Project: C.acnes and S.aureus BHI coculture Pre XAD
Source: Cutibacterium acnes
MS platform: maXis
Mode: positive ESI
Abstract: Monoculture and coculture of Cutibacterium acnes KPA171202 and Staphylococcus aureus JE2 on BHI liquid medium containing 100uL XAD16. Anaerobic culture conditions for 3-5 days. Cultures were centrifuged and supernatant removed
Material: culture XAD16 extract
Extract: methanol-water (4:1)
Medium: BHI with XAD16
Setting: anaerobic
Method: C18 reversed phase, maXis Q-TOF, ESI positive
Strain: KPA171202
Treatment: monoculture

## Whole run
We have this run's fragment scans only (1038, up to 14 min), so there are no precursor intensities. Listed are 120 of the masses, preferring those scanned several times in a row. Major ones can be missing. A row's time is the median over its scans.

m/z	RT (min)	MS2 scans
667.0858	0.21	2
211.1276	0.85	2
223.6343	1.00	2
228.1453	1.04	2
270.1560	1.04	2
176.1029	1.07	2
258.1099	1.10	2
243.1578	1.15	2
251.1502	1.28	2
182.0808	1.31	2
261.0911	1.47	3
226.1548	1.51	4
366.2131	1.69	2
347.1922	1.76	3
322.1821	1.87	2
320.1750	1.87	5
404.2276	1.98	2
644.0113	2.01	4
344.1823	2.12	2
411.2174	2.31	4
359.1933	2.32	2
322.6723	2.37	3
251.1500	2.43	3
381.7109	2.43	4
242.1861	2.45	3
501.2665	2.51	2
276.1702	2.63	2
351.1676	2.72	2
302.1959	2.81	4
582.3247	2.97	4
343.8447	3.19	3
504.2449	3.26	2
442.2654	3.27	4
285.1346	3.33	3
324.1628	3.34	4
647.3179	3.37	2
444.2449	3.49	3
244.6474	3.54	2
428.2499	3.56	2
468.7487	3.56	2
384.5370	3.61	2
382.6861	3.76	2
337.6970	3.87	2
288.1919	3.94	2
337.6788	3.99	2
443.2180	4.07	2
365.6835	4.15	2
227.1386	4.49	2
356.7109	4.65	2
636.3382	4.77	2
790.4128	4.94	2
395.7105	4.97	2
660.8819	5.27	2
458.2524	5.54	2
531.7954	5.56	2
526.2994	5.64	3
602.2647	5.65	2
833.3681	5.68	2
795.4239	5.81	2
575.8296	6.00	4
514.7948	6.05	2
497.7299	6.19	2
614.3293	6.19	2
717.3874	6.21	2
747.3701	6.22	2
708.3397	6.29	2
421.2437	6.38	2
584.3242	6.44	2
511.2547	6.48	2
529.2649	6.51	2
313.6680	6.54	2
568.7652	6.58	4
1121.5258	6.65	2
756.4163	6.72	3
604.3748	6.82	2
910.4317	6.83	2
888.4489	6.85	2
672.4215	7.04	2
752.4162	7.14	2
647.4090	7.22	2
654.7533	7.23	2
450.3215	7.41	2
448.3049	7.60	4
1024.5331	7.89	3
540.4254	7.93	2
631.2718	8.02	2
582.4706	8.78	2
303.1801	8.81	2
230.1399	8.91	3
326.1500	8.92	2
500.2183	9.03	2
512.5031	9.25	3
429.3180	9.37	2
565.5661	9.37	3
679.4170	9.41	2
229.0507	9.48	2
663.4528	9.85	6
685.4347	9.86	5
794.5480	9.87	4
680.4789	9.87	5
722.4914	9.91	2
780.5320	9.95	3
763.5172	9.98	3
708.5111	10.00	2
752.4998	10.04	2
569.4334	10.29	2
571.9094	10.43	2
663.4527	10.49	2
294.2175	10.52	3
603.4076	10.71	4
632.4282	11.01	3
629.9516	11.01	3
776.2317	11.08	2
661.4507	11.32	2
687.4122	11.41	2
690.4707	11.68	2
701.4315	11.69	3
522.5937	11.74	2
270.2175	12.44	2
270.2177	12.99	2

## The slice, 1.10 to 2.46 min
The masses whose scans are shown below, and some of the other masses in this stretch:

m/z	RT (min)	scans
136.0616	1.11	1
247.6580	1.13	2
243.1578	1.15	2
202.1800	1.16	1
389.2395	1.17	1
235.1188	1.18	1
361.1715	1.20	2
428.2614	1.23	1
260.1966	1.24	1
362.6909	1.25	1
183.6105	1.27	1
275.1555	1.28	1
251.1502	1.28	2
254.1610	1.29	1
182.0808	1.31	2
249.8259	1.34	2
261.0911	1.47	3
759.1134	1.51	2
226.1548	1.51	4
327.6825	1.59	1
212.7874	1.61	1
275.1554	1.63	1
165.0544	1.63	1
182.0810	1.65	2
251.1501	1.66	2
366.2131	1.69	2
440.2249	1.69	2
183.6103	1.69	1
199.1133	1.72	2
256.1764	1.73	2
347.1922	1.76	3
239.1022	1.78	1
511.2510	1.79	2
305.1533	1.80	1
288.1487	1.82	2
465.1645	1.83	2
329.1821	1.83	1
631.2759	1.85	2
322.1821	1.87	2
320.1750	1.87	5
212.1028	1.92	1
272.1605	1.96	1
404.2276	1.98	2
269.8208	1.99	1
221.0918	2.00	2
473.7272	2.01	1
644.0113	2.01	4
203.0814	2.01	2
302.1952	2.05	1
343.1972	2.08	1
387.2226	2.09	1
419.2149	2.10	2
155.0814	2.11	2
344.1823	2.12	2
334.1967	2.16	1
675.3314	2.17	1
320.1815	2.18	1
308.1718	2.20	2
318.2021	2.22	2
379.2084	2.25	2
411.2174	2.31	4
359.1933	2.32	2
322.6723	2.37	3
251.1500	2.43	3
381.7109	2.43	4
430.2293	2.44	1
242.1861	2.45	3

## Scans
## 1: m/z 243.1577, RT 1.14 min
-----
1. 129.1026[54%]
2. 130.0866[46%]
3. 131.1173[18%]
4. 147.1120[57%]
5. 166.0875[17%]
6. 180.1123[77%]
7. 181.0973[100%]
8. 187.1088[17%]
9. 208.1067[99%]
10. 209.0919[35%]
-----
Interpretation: Formula: undetermined. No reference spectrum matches.

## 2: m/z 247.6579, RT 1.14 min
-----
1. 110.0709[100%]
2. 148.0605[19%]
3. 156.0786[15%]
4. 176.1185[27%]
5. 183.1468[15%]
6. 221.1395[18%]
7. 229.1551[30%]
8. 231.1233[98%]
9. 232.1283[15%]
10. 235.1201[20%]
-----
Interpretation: Formula: undetermined. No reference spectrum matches.

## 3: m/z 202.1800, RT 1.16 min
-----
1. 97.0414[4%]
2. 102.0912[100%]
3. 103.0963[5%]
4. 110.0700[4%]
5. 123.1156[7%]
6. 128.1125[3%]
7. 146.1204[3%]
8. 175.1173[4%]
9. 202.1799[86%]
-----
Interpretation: Ion C11H24NO2+, likely [M+H]+ of C11H23NO2; structure open. This scan alone may not settle the call. Confidence 0.79.
Possible structures for C11H23NO2 [M+H]+ (probability):
  4-Hydroxy-1-(2-hydroxyethyl)-2,2,6,6-tetramethylpiperidine, CC1(C)CC(O)CC(C)(C)N1CCO: 0.29
  none of these: 0.71
Assigned peaks:
  102.0912: C5H12NO+ (loss of C6H12O)
  202.1799: C11H24NO2+ (precursor)

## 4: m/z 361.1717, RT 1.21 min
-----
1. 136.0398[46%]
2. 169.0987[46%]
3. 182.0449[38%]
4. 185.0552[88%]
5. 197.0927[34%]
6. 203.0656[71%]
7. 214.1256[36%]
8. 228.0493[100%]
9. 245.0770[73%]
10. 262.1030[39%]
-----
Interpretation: Ion C14H25N4O7+, likely [M+H]+ of C14H24N4O7; structure open. Confidence 0.84.
Possible structures for C14H24N4O7 [M+H]+ (probability):
  Val-Asn-Glu, CC(C)C(N)C(=O)NC(CC(N)=O)C(=O)NC(CCC(=O)O)C(=O)O: 0.51
  Val-Asp-Gln, CC(C)C(N)C(=O)NC(CC(=O)O)C(=O)NC(CCC(N)=O)C(=O)O: 0.06
  none of these: 0.43
Assigned peaks:
  136.0398: C7H6NO2+
  182.0449: C8H8NO4+ (loss of C6H17N3O3)
  185.0552: C7H9N2O4+ (loss of C7H16N2O3)
  197.0927: C9H13N2O3+ (loss of C5H12N2O4)
  203.0656: C7H11N2O5+ (loss of C7H14N2O2)
  228.0493: C9H10NO6+ (loss of C5H15N3O)
  245.0770: C9H13N2O6+ (loss of C5H12N2O)
  262.1030: C9H16N3O6+ (loss of C5H9NO)

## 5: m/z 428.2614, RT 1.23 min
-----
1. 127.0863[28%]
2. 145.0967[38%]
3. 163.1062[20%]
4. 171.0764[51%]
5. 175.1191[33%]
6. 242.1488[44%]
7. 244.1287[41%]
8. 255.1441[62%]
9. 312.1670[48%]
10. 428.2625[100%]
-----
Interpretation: Ion C18H34N7O5+, likely [M+H]+ of C18H33N7O5; structure open. Confidence 0.87. Likely class: Polypeptides.
Assigned peaks:
  127.0863: C6H11N2O+
  145.0967: C6H13N2O2+
  171.0764: C7H11N2O3+
  175.1191: C6H15N4O2+
  244.1287: C10H18N3O4+ (loss of C8H16N4O)
  312.1670: C13H22N5O4+ (loss of C5H12N2O)
  428.2625: C18H34N7O5+ (precursor)

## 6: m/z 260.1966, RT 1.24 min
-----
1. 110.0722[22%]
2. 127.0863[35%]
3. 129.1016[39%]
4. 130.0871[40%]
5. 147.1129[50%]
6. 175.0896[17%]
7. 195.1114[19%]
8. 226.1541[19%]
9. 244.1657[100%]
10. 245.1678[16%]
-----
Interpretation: Ion formula probably C12H26N3O3+. The call may need more than this one scan. Confidence 0.58.
Assigned peaks:
  127.0863: C6H11N2O+ (loss of C6H15NO2)
  129.1016: C6H13N2O+ (loss of C6H13NO2)
  130.0871: C6H12NO2+ (loss of C6H14N2O)
  147.1129: C6H15N2O2+ (loss of C6H11NO)
  226.1541: C11H20N3O2+
  244.1657: C11H22N3O3+ (loss of CH4)

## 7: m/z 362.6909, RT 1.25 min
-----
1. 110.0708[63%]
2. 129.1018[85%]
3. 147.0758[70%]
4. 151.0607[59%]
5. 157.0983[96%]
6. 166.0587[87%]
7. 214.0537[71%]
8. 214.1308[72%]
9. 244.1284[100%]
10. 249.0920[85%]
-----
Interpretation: Low-mass fragments fit 147.0758 C5H11N2O3+, 110.0708 C5H8N3+. Possible markers: 110.0708 (histidine immonium). Formula: undetermined. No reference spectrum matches.

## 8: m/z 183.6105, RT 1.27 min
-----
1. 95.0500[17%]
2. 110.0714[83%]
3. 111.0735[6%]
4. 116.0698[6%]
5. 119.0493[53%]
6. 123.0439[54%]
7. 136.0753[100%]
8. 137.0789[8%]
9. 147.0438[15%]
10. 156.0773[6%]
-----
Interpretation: Formula: undetermined. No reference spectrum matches.

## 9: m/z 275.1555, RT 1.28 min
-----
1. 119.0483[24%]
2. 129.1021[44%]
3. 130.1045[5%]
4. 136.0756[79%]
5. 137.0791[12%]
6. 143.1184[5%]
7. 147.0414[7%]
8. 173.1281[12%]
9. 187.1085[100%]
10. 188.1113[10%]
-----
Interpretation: Low-mass fragments fit 143.1184 C7H15N2O+. Formula: undetermined. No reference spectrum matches.

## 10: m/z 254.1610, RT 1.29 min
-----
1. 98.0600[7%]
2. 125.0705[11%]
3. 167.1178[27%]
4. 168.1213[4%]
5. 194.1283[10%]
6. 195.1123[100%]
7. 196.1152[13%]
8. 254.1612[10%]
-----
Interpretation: Tentatively Verpacamide A, NC(N)=NCCCC1NC(=O)C2CCCN2C1=O or a related isomer (C11H19N5O2, [M+H]+). Confidence 0.59. Likely class: Carboxylic acids and derivatives.
Assigned peaks:
  98.0600: C5H8NO+ (loss of C6H12N4O)
  125.0705: C6H9N2O+ (loss of C5H11N3O)
  167.1178: C9H15N2O+ (loss of C2H5N3O)
  194.1283: C10H16N3O+ (loss of CH4N2O)
  195.1123: C10H15N2O2+ (loss of CH5N3)
  254.1612: C11H20N5O2+ (precursor)

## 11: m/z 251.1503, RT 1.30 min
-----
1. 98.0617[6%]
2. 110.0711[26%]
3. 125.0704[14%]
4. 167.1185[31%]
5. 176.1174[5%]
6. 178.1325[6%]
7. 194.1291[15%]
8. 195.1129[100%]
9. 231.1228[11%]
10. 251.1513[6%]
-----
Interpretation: Ion C12H19N4O2+, likely [M+H]+ of C12H18N4O2; structure open. Confidence 0.83. Likely class: Carboxylic acids and derivatives.
Possible structures for C12H18N4O2 [M+H]+ (probability):
  Cyclo(histidyl-leucyl), CC(C)CC1NC(=O)C(Cc2cnc[nH]2)NC1=O: 0.37
  none of these: 0.63
Assigned peaks:
  110.0711: C5H8N3+ (loss of C7H11NO2)
  125.0704: C6H9N2O+ (loss of C6H10N2O)
  167.1185: C9H15N2O+ (loss of C3H4N2O)
  176.1174: C10H14N3+ (loss of C2H5NO2)
  194.1291: C10H16N3O+ (loss of C2H3NO)
  195.1129: C10H15N2O2+ (loss of C2H4N2)
  251.1513: C12H19N4O2+ (precursor)

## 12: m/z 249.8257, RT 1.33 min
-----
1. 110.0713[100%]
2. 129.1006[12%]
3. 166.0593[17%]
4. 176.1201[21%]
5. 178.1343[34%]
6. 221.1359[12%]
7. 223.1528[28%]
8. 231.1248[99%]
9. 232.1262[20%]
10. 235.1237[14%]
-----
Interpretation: Formula: undetermined. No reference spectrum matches.

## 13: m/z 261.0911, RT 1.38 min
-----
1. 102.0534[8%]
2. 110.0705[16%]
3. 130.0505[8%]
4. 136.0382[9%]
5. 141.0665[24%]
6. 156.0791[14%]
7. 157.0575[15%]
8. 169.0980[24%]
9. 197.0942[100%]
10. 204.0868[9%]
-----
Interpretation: Ion formula probably C10H17N2O4S+. This scan alone may not settle the call.

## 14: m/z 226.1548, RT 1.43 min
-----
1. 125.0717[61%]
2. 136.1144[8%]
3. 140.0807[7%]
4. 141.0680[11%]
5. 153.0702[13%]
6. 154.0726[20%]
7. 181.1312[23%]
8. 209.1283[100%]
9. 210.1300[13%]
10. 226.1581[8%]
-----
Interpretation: Ion formula probably C11H20N3O2+. This scan alone may not settle the call. Confidence 0.83.
Assigned peaks:
  125.0717: C6H9N2O+ (loss of C5H11NO)
  209.1283: C11H17N2O2+ (loss of NH3)

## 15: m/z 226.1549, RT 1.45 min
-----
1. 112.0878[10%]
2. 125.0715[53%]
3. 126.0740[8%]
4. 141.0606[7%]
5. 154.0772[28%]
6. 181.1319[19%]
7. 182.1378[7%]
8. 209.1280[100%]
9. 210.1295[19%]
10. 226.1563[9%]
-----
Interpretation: Ion formula probably C11H20N3O2+. This scan alone may not settle the call. Confidence 0.83.
Assigned peaks:
  125.0715: C6H9N2O+ (loss of C5H11NO)
  209.1280: C11H17N2O2+ (loss of NH3)
  226.1563: C11H20N3O2+ (precursor)

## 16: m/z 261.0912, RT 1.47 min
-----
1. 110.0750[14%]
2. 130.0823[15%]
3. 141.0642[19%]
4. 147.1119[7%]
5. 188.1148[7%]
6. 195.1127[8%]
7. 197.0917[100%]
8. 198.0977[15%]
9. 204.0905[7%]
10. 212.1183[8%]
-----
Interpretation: Ion C10H17N2O4S+, likely [M+H]+ of C10H16N2O4S; structure open. This scan alone may not settle the call. Confidence 0.71.
Assigned peaks:
  147.1119: C6H15N2O2+ (loss of C4H2O2S)
  195.1127: C10H15N2O2+ (loss of H2O2S)
  197.0917: C9H13N2O3+ (loss of CH4OS)

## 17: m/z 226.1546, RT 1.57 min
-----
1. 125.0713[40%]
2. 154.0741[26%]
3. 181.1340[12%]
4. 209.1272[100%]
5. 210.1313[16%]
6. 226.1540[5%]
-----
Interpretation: Ion formula probably C11H20N3O2+. This scan alone may not settle the call.

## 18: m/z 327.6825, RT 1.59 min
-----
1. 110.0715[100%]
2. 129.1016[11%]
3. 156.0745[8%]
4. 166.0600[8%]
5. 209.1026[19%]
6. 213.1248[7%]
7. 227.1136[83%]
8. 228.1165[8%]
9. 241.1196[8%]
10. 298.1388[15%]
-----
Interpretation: Low-mass fragments fit 110.0715 C5H8N3+. Possible markers: 110.0715 (histidine immonium). Formula: undetermined. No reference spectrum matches.

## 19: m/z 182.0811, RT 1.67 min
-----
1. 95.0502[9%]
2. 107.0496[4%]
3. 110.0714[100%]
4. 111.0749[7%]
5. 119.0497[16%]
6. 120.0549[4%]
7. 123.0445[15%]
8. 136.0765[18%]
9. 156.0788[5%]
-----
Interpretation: Ion formula probably C9H12NO3+. This scan alone may not settle the call.

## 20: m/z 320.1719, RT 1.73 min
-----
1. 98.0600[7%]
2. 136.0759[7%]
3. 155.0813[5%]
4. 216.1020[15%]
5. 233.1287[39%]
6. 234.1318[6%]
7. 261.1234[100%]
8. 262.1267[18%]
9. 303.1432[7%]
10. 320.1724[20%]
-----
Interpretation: Tentatively N=C(N)NCCCC1NC(=O)C(Cc2ccc(O)cc2)NC1=O or a related isomer (C15H21N5O3, [M+H]+). Confidence 0.67.
Assigned peaks:
  98.0600: C5H8NO+
  136.0759: C8H10NO+ (loss of C7H12N4O2)
  155.0813: C7H11N2O2+ (loss of C8H11N3O)
  216.1020: C13H14NO2+ (loss of C2H8N4O)
  233.1287: C13H17N2O2+ (loss of C2H5N3O)
  261.1234: C14H17N2O3+ (loss of CH5N3)
  320.1724: C15H22N5O3+ (precursor)

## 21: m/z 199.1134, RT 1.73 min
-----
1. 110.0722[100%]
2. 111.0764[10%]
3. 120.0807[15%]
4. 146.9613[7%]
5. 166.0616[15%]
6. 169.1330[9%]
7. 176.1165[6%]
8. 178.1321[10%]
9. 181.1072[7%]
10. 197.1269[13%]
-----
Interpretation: Formula: undetermined. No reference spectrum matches.

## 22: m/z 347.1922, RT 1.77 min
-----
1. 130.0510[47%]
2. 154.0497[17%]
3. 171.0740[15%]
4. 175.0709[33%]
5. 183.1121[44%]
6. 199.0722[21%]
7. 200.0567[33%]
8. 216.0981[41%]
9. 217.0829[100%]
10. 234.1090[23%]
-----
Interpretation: Ion C14H27N4O6+, likely [M+H]+ of C14H26N4O6; structure open. Confidence 0.99. Likely class: Polypeptides.
Possible structures for C14H26N4O6 [M+H]+ (probability):
  Ile-Asn-Thr, CCC(C)C(N)C(=O)NC(CC(N)=O)C(=O)NC(C(=O)O)C(C)O: 0.10
  Leu-Asn-Thr, CC(C)CC(N)C(=O)NC(CC(N)=O)C(=O)NC(C(=O)O)C(C)O: 0.08
  none of these: 0.82
Assigned peaks:
  154.0497: C7H8NO3+ (loss of C7H19N3O3)
  175.0709: C6H11N2O4+ (loss of C8H16N2O2)
  183.1121: C9H15N2O2+ (loss of C5H12N2O4)
  199.0722: C8H11N2O4+ (loss of C6H16N2O2)
  216.0981: C8H14N3O4+ (loss of C6H13NO2)
  234.1090: C8H16N3O5+ (loss of C6H11NO)

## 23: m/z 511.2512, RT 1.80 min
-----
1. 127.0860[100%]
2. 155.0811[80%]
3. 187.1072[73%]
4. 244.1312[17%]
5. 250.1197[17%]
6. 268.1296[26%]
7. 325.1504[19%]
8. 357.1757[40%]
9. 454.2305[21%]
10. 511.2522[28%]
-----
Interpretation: Tentatively CC(NC(=O)C1CCCN1C(=O)CNC(=O)C1CC(O)CN1C(=O)C1CCCN1C(=O)CN)C(=O)O or a related isomer (C22H34N6O8, [M+H]+). Confidence 0.57. Likely class: Polypeptides.
Assigned peaks:
  127.0860: C6H11N2O+
  155.0811: C7H11N2O2+
  187.1072: C8H15N2O3+
  268.1296: C12H18N3O4+
  325.1504: C14H21N4O5+ (loss of C8H14N2O3)
  357.1757: C15H25N4O6+ (loss of C7H10N2O2)
  454.2305: C20H32N5O7+ (loss of C2H3NO)
  511.2522: C22H35N6O8+ (precursor)

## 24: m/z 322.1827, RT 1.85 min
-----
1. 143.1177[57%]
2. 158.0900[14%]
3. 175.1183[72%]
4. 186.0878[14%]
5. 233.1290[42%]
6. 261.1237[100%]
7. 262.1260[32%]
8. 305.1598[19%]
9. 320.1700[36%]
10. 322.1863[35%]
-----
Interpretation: Formula: undetermined. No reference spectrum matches.

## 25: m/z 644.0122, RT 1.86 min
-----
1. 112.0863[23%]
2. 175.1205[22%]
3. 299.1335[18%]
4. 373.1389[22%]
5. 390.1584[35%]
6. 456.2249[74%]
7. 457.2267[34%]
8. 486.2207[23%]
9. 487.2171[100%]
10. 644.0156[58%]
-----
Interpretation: Low-mass fragments fit 112.0863 C5H10N3+. Formula: undetermined. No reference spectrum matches.

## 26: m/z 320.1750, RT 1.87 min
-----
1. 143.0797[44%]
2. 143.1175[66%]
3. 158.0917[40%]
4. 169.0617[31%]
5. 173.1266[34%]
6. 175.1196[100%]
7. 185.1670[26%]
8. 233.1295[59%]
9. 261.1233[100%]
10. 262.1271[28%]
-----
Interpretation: Low-mass fragments fit 158.0917 C6H12N3O2+. Formula: undetermined. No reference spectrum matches.

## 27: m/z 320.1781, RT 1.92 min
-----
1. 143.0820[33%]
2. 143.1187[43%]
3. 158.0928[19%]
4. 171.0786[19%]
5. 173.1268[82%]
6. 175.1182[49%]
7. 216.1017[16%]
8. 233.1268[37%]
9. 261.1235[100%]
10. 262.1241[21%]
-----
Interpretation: Formula: undetermined. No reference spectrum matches.

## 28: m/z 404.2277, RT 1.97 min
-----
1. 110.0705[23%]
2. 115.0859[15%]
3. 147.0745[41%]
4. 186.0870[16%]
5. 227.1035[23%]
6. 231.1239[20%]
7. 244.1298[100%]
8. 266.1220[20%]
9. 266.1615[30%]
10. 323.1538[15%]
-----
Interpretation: Low-mass fragments fit 115.0859 C5H11N2O+, 110.0705 C5H8N3+. Possible markers: 110.0705 (histidine immonium). Formula: undetermined. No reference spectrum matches.

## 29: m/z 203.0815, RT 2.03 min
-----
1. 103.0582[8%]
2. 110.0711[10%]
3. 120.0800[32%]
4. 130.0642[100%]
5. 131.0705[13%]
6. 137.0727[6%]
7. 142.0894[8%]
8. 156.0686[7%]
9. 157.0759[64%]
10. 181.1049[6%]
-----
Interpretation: Ion C11H11N2O2+, likely [M+H]+ of C11H10N2O2; structure open. This scan alone may not settle the call. Confidence 0.86.
Possible structures for C11H10N2O2 [M+H]+ (probability):
  Vasicinone, O=c1c2ccccc2nc2n1CCC2O: 0.19
  none of these: 0.81
Assigned peaks:
  120.0800: C8H10N+ (loss of C3HNO2)
  130.0642: C9H8N+ (loss of C2H3NO2)
  157.0759: C10H9N2+ (loss of CH2O2)

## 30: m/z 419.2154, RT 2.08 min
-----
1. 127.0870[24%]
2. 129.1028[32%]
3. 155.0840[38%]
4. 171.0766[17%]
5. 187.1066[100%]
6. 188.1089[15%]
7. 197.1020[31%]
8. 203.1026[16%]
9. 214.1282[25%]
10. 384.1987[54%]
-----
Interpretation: Low-mass fragments fit 171.0766 C7H11N2O3+, 129.1028 C6H13N2O+, 127.0870 C6H11N2O+. Formula: undetermined. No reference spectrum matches.

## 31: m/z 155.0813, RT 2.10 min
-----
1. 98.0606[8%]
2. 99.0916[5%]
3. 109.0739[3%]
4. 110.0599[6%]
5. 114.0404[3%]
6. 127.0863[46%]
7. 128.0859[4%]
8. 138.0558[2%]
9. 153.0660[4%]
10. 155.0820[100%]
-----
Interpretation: [M+H]+ of C7H10N2O2; probably Cyclo-prolylglycine, O=C1NCC(=O)N2CCCC12 or a near isomer. Confidence 0.87. Likely class: Carboxylic acids and derivatives.
Assigned peaks:
  98.0606: C5H8NO+ (loss of C2H3NO)
  99.0916: C5H11N2+ (loss of C2O2)
  110.0599: C6H8NO+ (loss of CH3NO)
  127.0863: C6H11N2O+ (loss of CO)
  138.0558: C7H8NO2+ (loss of NH3)
  155.0820: C7H11N2O2+ (precursor)

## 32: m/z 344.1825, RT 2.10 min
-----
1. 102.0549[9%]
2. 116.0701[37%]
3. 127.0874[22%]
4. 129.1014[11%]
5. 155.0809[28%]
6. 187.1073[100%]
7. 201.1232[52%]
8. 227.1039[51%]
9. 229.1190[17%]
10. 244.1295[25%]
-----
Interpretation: Ion formula probably C15H26N3O6+. Confidence 0.87.
Assigned peaks:
  102.0549: C4H8NO2+
  116.0701: C5H10NO2+
  127.0874: C6H11N2O+
  129.1014: C6H13N2O+
  155.0809: C7H11N2O2+ (loss of C8H15NO4)
  187.1073: C8H15N2O3+ (loss of C7H11NO3)
  201.1232: C9H17N2O3+ (loss of C6H9NO3)
  229.1190: C10H17N2O4+ (loss of C5H9NO2)
  244.1295: C10H18N3O4+ (loss of C5H8O2)

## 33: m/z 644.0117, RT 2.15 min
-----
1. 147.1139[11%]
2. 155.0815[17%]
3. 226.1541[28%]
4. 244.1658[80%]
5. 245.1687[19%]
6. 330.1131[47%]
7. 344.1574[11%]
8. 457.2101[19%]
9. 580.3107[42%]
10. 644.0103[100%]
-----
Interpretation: Low-mass fragments fit 155.0815 C7H11N2O2+. Formula: undetermined. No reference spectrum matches.

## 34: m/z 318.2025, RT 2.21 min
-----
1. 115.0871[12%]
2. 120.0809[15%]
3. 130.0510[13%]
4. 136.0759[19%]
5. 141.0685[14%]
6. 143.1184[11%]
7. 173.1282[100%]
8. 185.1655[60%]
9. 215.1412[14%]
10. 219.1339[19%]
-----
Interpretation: Ion C14H28N3O5+, likely [M+H]+ of C14H27N3O5; structure open. This scan alone may not settle the call. Confidence 0.78.
Possible structures for C14H27N3O5 [M+H]+ (probability):
  Ser-Leu-Val, CC(C)CC(NC(=O)C(N)CO)C(=O)NC(C(=O)O)C(C)C: 0.17
  Thr-Val-Val, CC(C)C(NC(=O)C(NC(=O)C(N)C(C)O)C(C)C)C(=O)O: 0.05
  Ser-Ile-Val, CCC(C)C(NC(=O)C(N)CO)C(=O)NC(C(=O)O)C(C)C: 0.03
  none of these: 0.75
Assigned peaks:
  115.0871: C5H11N2O+
  120.0809: C8H10N+
  136.0759: C8H10NO+
  143.1184: C7H15N2O+ (loss of C7H13NO4)
  173.1282: C8H17N2O2+ (loss of C6H11NO3)
  185.1655: C10H21N2O+ (loss of C4H7NO4)
  215.1412: C13H17N3+•
  219.1339: C9H19N2O4+ (loss of C5H9NO)

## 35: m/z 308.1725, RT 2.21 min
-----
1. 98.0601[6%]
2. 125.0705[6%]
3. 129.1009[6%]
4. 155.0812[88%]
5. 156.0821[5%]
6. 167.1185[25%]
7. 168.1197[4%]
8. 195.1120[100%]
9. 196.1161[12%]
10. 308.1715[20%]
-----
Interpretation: Low-mass fragments fit 167.1185 C9H15N2O+, 98.0601 C5H8NO+. Formula: undetermined. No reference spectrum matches.

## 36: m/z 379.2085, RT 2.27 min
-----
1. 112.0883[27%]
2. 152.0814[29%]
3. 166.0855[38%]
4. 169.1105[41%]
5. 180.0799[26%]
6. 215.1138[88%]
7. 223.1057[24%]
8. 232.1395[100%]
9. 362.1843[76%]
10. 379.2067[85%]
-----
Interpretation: [M+H]+ of C17H26N6O4; probably Arg-Gly-Phe, NC(N)=NCCCC(N)C(=O)NCC(=O)NC(Cc1ccccc1)C(=O)O or a near isomer. Confidence 0.71. Likely class: Polypeptides.
Assigned peaks:
  152.0814: C7H10N3O+
  166.0855: C9H12NO2+
  180.0799: C13H10N+
  215.1138: C8H15N4O3+ (loss of C9H12N2O)
  223.1057: C9H13N5O2+•
  232.1395: C8H18N5O3+ (loss of C9H9NO)
  379.2067: C17H27N6O4+ (precursor)

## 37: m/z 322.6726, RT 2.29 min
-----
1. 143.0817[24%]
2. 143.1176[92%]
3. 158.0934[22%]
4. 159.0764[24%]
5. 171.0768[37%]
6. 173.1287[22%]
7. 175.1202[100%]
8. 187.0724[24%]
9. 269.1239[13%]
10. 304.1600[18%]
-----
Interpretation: Formula: undetermined. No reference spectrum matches.

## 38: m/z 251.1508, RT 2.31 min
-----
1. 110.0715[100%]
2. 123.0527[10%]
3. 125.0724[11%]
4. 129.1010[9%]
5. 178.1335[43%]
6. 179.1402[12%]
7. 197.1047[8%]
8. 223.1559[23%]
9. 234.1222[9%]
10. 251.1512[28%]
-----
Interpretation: Ion C12H19N4O2+, likely [M+H]+ of C12H18N4O2; structure open. This scan alone may not settle the call. Confidence 0.75.
Possible structures (probability):
  Cyclo(histidyl-leucyl), CC(C)CC1NC(=O)C(Cc2cnc[nH]2)NC1=O as [M+H]+: 0.15
  Histidinyl-Leucine, CC(C)CC(NC(=O)C(N)Cc1c[nH]cn1)C(=O)O as [M+H-H2O]+: 0.05
  none of these: 0.80
Assigned peaks:
  110.0715: C5H8N3+ (loss of C7H11NO2)
  178.1335: C10H16N3+ (loss of C2H3NO2)
  223.1559: C11H19N4O+ (loss of CO)
  251.1512: C12H19N4O2+ (precursor)

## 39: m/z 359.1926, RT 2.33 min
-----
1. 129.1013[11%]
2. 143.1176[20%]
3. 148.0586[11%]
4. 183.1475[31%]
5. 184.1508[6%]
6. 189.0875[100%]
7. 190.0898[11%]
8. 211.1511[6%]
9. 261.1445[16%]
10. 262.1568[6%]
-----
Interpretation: Ion formula probably C18H28N2NaO4+. This scan alone may not settle the call. Confidence 0.84.
Assigned peaks:
  129.1013: C6H13N2O+
  143.1176: C7H15N2O+
  183.1475: C8H20N2NaO+ (loss of C10H8O3)
  189.0875: C7H13N2O4+ (loss of C11H15Na)

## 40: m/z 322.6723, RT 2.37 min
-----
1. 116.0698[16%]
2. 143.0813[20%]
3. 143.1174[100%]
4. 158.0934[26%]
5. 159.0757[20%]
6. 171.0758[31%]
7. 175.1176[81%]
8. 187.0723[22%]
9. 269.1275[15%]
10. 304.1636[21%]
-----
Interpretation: Formula: undetermined. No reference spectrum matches.

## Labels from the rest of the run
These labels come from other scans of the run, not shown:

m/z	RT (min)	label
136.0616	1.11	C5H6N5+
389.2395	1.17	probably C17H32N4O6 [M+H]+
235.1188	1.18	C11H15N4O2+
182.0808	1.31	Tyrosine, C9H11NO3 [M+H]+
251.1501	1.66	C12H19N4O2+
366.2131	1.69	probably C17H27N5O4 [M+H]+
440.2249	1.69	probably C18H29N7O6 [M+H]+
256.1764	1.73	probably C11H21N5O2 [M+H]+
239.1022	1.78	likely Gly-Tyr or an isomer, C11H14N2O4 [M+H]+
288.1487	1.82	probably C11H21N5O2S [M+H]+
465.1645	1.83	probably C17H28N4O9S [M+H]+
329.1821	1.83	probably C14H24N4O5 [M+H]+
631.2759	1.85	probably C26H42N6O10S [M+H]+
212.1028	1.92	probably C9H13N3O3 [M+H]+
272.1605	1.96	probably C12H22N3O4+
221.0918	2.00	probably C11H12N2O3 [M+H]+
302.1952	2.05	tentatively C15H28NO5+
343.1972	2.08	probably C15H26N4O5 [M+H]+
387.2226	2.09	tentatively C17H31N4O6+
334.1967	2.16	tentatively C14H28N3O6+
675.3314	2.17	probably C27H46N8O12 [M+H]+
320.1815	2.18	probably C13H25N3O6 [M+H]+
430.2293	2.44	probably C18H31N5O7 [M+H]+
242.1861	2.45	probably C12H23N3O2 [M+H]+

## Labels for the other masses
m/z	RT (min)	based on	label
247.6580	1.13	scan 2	unknown
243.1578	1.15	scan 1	unknown
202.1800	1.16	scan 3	probably C11H23NO2 [M+H]+
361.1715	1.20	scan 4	probably C14H24N4O7 [M+H]+
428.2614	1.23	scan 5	probably C18H33N7O5 [M+H]+
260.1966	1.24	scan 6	tentatively C12H26N3O3+
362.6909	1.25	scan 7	unknown
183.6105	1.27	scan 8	unknown
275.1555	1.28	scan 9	unknown
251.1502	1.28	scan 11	probably C12H18N4O2 [M+H]+
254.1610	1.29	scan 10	tentatively Verpacamide A or an isomer, C11H19N5O2 [M+H]+
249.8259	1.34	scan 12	unknown
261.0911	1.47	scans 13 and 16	probably C10H16N2O4S [M+H]+
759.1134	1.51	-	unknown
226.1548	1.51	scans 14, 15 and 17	tentatively C11H20N3O2+
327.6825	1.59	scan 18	unknown
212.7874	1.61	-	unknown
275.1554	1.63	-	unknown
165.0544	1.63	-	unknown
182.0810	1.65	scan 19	tentatively C9H12NO3+
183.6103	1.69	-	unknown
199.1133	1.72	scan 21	unknown
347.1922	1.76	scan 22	probably C14H26N4O6 [M+H]+
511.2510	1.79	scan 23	tentatively CC(NC(=O)C1CCCN1C(=O)CNC(=O)C1CC(O)CN1C(=O)C1CCCN1C(=O)CN)C(=O)O or an isomer, C22H34N6O8 [M+H]+
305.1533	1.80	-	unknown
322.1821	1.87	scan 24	unknown
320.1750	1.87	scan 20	tentatively N=C(N)NCCCC1NC(=O)C(Cc2ccc(O)cc2)NC1=O or an isomer, C15H21N5O3 [M+H]+
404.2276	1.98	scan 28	unknown
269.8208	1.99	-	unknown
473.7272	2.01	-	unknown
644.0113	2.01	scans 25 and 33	unknown
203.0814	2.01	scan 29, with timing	probably [M+H-H2O]+ of the molecule that gives 221.0918 (C11H12N2O3)
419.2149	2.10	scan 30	unknown
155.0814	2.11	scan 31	likely Cyclo-prolylglycine or an isomer, C7H10N2O2 [M+H]+
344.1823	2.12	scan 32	tentatively C15H26N3O6+
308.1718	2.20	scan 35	unknown
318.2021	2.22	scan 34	probably C14H27N3O5 [M+H]+
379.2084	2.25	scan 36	likely Arg-Gly-Phe or an isomer, C17H26N6O4 [M+H]+
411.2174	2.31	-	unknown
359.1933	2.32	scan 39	tentatively C18H28N2NaO4+
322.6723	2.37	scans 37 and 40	unknown
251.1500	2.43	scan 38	probably C12H18N4O2 [M+H]+
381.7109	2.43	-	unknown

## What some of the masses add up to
- At 2.00 min, 2 masses probably come from one molecule, C11H12N2O3: 221.0918 [M+H]+ and 203.0814 [M+H-H2O]+.